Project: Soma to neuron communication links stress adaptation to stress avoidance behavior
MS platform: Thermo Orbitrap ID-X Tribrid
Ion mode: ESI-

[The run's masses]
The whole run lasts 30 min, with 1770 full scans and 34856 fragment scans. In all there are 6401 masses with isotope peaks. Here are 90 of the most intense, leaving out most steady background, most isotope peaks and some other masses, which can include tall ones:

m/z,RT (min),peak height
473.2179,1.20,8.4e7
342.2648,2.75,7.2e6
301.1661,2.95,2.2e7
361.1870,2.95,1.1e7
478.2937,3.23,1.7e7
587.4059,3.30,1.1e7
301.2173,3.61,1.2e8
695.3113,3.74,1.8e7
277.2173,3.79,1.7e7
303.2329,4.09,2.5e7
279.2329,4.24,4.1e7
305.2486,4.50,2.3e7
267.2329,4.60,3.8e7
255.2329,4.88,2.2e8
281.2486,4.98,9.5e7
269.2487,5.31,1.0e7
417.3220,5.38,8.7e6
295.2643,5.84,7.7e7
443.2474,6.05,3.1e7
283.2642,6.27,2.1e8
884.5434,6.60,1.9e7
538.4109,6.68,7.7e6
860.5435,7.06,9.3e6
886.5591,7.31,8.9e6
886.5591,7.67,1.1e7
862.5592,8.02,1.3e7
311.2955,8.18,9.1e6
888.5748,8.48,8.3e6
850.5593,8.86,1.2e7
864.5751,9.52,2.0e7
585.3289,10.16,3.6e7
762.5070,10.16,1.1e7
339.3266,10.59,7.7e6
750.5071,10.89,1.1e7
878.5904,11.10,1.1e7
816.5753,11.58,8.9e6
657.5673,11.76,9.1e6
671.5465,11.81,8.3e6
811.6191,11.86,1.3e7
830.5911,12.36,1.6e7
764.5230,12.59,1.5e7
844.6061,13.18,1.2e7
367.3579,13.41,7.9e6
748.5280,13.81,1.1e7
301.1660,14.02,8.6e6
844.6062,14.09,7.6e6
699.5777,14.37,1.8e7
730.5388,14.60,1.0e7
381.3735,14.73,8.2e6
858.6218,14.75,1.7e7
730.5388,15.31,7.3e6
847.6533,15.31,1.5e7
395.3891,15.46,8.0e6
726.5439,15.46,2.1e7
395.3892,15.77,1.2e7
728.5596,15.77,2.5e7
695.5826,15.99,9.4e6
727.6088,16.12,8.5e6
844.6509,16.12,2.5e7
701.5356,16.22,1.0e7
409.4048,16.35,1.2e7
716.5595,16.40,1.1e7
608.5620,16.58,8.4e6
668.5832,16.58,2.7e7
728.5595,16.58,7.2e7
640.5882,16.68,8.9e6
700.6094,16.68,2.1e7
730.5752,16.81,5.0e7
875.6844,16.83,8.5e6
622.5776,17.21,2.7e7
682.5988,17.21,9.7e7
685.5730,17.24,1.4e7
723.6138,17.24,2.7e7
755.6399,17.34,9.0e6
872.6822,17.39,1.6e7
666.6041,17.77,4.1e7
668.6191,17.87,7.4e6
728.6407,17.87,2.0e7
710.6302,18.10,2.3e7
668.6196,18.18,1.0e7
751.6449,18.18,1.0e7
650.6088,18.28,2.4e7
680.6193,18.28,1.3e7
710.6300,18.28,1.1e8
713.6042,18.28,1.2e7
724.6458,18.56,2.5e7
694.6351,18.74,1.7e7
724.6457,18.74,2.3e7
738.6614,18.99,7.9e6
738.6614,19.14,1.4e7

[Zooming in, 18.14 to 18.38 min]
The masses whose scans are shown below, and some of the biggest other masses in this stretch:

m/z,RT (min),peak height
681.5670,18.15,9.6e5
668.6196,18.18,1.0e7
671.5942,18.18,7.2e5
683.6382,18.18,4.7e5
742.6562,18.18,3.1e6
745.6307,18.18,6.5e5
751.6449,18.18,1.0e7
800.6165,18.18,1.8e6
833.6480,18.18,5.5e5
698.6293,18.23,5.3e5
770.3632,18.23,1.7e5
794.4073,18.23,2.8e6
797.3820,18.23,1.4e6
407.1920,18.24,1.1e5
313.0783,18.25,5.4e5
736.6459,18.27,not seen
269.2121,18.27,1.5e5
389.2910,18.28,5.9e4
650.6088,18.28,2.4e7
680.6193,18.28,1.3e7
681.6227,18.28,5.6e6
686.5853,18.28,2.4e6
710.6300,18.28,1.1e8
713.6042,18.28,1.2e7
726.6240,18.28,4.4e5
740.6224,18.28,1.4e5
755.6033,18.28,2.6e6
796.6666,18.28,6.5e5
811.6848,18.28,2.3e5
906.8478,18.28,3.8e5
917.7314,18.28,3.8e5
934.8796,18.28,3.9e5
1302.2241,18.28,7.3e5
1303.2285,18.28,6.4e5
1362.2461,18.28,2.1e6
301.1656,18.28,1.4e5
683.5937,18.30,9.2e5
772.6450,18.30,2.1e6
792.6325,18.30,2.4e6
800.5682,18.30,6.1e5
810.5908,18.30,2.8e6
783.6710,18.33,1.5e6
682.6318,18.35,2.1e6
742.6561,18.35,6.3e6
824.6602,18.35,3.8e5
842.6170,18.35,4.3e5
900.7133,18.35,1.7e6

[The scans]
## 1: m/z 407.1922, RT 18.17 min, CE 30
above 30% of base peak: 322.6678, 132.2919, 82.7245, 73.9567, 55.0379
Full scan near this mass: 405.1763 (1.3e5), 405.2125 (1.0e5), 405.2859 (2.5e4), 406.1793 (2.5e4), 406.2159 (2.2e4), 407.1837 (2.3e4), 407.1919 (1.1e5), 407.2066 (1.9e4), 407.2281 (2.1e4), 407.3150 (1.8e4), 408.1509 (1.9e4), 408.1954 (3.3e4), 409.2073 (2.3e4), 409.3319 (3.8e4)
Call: Ion formula probably C18H31O10-. This ion alone may not settle the call. Some main peaks are unassigned, so the spectrum may be mixed.

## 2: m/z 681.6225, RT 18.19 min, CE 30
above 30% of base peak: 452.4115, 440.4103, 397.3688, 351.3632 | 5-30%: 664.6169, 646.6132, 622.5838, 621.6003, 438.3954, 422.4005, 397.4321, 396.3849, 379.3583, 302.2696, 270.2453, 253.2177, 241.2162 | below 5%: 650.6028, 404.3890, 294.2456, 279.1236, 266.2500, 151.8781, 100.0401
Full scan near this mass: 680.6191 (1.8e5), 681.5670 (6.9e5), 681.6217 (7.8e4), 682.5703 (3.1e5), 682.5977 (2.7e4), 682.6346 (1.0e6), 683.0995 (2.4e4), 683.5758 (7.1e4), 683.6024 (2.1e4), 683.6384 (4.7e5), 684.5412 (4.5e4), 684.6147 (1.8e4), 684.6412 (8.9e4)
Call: A weak lead: Cer 40:1;O2, C40H79NO3, [M+CH3COO]-. What was isolated is the M+1 isotope of that ion. The spectrum may be mixed.

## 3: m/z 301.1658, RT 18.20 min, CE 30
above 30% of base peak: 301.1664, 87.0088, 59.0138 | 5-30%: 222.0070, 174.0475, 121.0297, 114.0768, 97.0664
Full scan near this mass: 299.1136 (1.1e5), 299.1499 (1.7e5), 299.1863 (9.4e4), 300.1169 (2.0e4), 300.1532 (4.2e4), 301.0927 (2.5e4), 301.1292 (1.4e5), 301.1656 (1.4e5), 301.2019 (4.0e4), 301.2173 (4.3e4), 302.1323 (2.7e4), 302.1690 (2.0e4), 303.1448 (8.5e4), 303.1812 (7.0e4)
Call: The ion is C15H25O6-.
Peak formulas, by exact mass: m/z 301.1664 precursor; m/z 121.0297 C7H5O2-; m/z 97.0664 C6H9O-; m/z 87.0088 C3H3O3-; m/z 59.0138 C2H3O2-

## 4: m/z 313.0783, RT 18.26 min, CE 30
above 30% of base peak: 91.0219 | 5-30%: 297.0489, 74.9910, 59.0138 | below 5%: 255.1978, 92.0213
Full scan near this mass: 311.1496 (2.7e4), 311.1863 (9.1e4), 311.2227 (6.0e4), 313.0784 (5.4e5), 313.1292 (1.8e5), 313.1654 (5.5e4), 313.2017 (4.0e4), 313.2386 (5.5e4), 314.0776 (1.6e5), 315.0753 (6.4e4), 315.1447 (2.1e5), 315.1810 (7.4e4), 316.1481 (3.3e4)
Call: Ranked ion formulas (unconfirmed): C11H21O6S2-, score 0.83. Top candidate: [M-H]- of C11H22O6S2. Assuming C11H21O6S2-: fragment formulas: 91.0219 C3H7OS-, 74.9910 C2H3OS-, 59.0138 C2H3O2-. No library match.

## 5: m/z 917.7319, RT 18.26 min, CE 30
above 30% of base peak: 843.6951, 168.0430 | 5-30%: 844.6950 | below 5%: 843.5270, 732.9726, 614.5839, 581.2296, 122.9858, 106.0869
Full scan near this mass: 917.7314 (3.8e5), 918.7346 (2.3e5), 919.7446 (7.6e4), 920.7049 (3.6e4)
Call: A weak lead: SM 44:1;O3, C49H99N2O7P, [M+CH3COO]-.
Peak formulas, by exact mass: m/z 843.6951 C48H96N2O7P- (loss of C3H6O2); m/z 168.0430 C4H11NO4P-

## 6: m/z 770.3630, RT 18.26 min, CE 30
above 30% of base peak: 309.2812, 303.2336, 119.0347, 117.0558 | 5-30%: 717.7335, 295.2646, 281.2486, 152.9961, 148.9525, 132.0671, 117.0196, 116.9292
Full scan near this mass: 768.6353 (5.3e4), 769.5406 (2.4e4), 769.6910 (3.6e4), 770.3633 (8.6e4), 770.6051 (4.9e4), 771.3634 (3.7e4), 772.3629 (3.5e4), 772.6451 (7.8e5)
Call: Formula: undetermined. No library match.

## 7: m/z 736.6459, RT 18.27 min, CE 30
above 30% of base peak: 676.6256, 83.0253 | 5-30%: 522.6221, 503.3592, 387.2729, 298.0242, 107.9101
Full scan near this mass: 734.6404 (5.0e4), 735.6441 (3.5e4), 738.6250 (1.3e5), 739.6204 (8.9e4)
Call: Probably Cer 43:2;O3, C43H83NO4, as [M+CH3COO]-.

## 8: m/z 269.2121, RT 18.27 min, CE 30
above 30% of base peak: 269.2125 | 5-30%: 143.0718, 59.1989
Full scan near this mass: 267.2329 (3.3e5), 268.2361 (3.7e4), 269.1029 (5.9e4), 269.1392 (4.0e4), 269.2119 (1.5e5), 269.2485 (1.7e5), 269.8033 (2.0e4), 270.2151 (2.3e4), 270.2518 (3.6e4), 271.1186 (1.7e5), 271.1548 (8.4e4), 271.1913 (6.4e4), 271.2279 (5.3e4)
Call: The ion is C16H29O3-. This scan alone may not settle the call. The spectrum may be mixed.
Peak formulas, by exact mass: m/z 269.2125 precursor; m/z 143.0718 C7H11O3-

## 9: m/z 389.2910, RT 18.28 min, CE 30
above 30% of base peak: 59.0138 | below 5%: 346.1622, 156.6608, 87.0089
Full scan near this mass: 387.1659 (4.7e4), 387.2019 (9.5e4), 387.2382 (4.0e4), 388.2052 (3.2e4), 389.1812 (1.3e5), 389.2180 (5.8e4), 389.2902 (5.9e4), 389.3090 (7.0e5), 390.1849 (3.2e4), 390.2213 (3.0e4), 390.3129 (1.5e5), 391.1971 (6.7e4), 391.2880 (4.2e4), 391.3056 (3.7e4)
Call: Ion formula probably C21H41O6-. The spectrum may be mixed.
Peak formulas, by exact mass: m/z 59.0138 C2H3O2-

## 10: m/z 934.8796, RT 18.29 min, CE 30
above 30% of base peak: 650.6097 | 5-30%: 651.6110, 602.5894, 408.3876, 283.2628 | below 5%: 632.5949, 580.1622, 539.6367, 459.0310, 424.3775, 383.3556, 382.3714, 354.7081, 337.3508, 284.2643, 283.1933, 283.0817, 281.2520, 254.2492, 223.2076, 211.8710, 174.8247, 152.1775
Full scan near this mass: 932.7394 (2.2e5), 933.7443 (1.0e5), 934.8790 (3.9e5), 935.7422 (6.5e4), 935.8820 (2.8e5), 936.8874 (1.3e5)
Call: Ion formula probably C59H116NO6-. This scan alone may not settle the call.
Peak formulas, by exact mass: m/z 650.6097 C41H80NO4-; m/z 602.5894 C40H76NO2-

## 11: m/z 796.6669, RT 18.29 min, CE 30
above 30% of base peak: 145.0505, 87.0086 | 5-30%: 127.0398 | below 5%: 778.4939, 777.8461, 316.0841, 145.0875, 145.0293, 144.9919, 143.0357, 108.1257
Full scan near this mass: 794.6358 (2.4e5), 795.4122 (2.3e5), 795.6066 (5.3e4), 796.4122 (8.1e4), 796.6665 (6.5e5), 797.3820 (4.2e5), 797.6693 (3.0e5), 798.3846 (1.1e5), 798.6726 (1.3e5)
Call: Ion formula probably C47H90NO8-. This ion alone may not settle the call.
Peak formulas, by exact mass: m/z 145.0875 C7H13O3-; m/z 145.0505 C6H9O4-; m/z 127.0398 C6H7O3-; m/z 87.0086 C3H3O3-

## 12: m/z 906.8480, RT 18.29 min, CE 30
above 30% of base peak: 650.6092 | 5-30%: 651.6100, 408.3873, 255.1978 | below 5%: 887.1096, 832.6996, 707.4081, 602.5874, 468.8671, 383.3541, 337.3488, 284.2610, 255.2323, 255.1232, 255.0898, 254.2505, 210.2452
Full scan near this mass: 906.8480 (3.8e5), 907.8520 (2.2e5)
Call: Ion formula probably C57H112NO6-.
Peak formulas, by exact mass: m/z 650.6092 C41H80NO4-; m/z 255.2323 C16H31O2-; m/z 255.1232 C13H19O5-

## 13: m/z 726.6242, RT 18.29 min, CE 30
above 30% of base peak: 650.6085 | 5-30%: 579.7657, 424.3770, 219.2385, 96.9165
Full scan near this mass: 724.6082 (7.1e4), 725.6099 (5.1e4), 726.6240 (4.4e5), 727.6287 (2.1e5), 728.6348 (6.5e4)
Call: Ion formula probably C43H84NO7-.
Peak formulas, by exact mass: m/z 650.6085 C41H80NO4- (loss of C2H4O3)

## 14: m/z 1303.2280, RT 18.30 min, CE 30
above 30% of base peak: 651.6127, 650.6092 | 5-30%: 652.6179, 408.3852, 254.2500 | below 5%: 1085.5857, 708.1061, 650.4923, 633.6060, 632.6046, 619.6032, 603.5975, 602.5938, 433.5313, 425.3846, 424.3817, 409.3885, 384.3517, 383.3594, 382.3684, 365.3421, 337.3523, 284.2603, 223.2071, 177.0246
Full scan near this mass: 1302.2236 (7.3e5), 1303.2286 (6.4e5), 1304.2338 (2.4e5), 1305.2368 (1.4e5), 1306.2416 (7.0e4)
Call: Ion formula probably C82H161N2O8-. What was isolated is the M+1 isotope of that ion.

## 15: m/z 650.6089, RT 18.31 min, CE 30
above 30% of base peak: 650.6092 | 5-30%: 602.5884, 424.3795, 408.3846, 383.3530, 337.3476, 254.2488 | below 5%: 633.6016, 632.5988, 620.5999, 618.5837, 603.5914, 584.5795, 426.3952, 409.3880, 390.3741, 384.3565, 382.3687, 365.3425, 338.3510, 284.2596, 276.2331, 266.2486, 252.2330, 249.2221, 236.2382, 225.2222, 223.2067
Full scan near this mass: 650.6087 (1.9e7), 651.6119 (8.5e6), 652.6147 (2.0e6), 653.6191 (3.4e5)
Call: The ion is C41H80NO4-.
Peak formulas, by exact mass: m/z 650.6092 precursor; m/z 632.5988 C41H78NO3- (loss of H2O); m/z 620.5999 C40H78NO3- (loss of CH2O); m/z 618.5837 C40H76NO3- (loss of CH4O); m/z 602.5884 C40H76NO2- (loss of CH4O2); m/z 426.3952 C26H52NO3-; m/z 424.3795 C26H50NO3-; m/z 408.3846 C26H50NO2-; m/z 390.3741 C26H48NO-; m/z 383.3530 C24H47O3-; m/z 382.3687 C24H48NO2-; m/z 365.3425 C24H45O2-; m/z 337.3476 C23H45O-; m/z 284.2596 C17H34NO2-; m/z 276.2331 C18H30NO-; m/z 266.2486 C17H32NO-; m/z 254.2488 C16H32NO-; m/z 252.2330 C16H30NO-; m/z 249.2221 C17H29O-; m/z 236.2382 C16H30N-; m/z 225.2222 C15H29O-; m/z 223.2067 C15H27O-

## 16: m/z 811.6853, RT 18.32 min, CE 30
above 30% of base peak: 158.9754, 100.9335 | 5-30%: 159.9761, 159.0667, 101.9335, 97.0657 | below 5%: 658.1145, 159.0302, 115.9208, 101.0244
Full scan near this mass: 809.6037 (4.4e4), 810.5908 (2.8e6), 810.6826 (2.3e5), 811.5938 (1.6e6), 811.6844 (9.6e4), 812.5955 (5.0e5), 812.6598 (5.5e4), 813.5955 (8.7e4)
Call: Formula: undetermined. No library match. The spectrum may be mixed.

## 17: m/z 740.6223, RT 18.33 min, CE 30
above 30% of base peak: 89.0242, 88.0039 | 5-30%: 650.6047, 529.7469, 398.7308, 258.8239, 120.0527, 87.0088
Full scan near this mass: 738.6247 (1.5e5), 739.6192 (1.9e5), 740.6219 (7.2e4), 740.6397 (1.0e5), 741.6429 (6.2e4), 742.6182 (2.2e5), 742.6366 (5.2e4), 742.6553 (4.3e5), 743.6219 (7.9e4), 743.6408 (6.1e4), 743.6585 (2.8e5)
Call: Ranked ion formulas (unconfirmed): C44H86NO5S-, score 0.65. Assuming C44H86NO5S-: peaks explained: 89.0242 C3H5O3-, 88.0039 C2H2NO3-, 87.0088 C3H3O3-. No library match. The spectrum may be mixed.

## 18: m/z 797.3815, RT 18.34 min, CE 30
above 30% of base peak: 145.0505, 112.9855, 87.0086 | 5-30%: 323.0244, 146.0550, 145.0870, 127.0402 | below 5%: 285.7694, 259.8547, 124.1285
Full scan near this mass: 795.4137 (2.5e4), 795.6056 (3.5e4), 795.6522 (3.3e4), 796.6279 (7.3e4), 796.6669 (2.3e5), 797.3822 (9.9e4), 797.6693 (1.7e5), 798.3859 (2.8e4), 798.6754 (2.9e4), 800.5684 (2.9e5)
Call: Formula: undetermined. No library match. The spectrum may be mixed.

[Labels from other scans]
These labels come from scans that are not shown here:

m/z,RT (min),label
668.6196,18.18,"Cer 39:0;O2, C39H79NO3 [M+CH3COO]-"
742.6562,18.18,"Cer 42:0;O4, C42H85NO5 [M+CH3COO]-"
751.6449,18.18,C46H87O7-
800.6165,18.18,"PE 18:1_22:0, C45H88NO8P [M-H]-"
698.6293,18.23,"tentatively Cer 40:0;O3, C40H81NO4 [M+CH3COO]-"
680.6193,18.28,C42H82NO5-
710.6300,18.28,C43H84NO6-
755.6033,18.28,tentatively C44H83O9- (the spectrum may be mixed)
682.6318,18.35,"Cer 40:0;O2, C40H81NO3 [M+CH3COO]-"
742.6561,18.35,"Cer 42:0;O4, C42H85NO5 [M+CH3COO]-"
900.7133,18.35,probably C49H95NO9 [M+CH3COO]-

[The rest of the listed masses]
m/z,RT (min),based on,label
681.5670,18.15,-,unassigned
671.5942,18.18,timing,probably [M+NO3]- of the molecule that gives 668.6196 (Cer 39:0;O2)
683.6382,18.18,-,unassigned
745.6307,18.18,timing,probably [M+NO3]- of the molecule that gives 742.6562 (Cer 42:0;O4)
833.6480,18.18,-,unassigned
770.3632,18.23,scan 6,unassigned
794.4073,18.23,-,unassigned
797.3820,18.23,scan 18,unassigned
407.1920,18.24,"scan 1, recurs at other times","tentatively C18H31O10- (the spectrum may be mixed) (perhaps background, or a peak's tail)"
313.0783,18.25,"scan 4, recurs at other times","unassigned (perhaps background, or a peak's tail)"
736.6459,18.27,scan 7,"likely Cer 43:2;O3, C43H83NO4 [M+CH3COO]- (not in the survey scan, so doubtful)"
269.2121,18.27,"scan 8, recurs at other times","probably C16H29O3- (the spectrum may be mixed) (perhaps background, or a peak's tail)"
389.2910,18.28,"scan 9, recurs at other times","tentatively C21H41O6- (the spectrum may be mixed) (perhaps background, or a peak's tail)"
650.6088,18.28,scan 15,"C41H80NO4-, which with 686.5853, 713.6042 and 1302.2241 fits [M-H]- of C41H81NO4"
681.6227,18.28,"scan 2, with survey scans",probably an isotope peak of 680.6193
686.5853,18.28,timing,probably [M+Cl]- of the molecule that gives 650.6088 (C41H81NO4)
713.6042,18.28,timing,probably [M+NO3]- of the molecule that gives 650.6088 (C41H81NO4)
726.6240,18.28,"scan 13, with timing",probably [M+HCOO]- of the molecule that gives 680.6193 (C42H83NO5)
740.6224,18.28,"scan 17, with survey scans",probably an isotope peak of 738.6241
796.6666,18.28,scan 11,tentatively C47H90NO8-
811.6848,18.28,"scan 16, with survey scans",probably an isotope peak of 810.6824
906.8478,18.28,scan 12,tentatively C57H112NO6-
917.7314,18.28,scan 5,"tentatively SM 44:1;O3, C49H99N2O7P [M+CH3COO]-"
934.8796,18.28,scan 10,tentatively C59H116NO6-
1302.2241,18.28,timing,probably [2M-H]- of the molecule that gives 650.6088 (C41H81NO4)
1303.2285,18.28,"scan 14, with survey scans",probably an isotope peak of 1302.2241
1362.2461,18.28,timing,probably [2M-H]- of the molecule that gives 680.6193 (C42H83NO5)
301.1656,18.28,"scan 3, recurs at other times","C15H25O6- (perhaps background, or a peak's tail)"
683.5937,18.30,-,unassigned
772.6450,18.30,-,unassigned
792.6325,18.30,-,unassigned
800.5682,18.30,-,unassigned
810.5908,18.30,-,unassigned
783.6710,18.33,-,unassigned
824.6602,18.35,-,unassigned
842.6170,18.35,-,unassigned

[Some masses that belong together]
- At 18.18 min, 2 masses probably come from one molecule, Cer 39:0;O2 (C39H79NO3): 668.6196 [M+CH3COO]- and 671.5942 [M+NO3]-.
- At 18.18 min, 2 masses probably come from one molecule, Cer 42:0;O4 (C42H85NO5): 742.6562 [M+CH3COO]- and 745.6307 [M+NO3]-.
- At 18.28 min, 4 masses probably come from one molecule, C41H81NO4: 650.6088 [M-H]-, 686.5853 [M+Cl]-, 713.6042 [M+NO3]- and 1302.2241 [2M-H]-.
- At 18.28 min, 3 masses probably come from one molecule, C42H83NO5: 680.6193 [M-H]-, 726.6240 [M+HCOO]- and 1362.2461 [2M-H]-.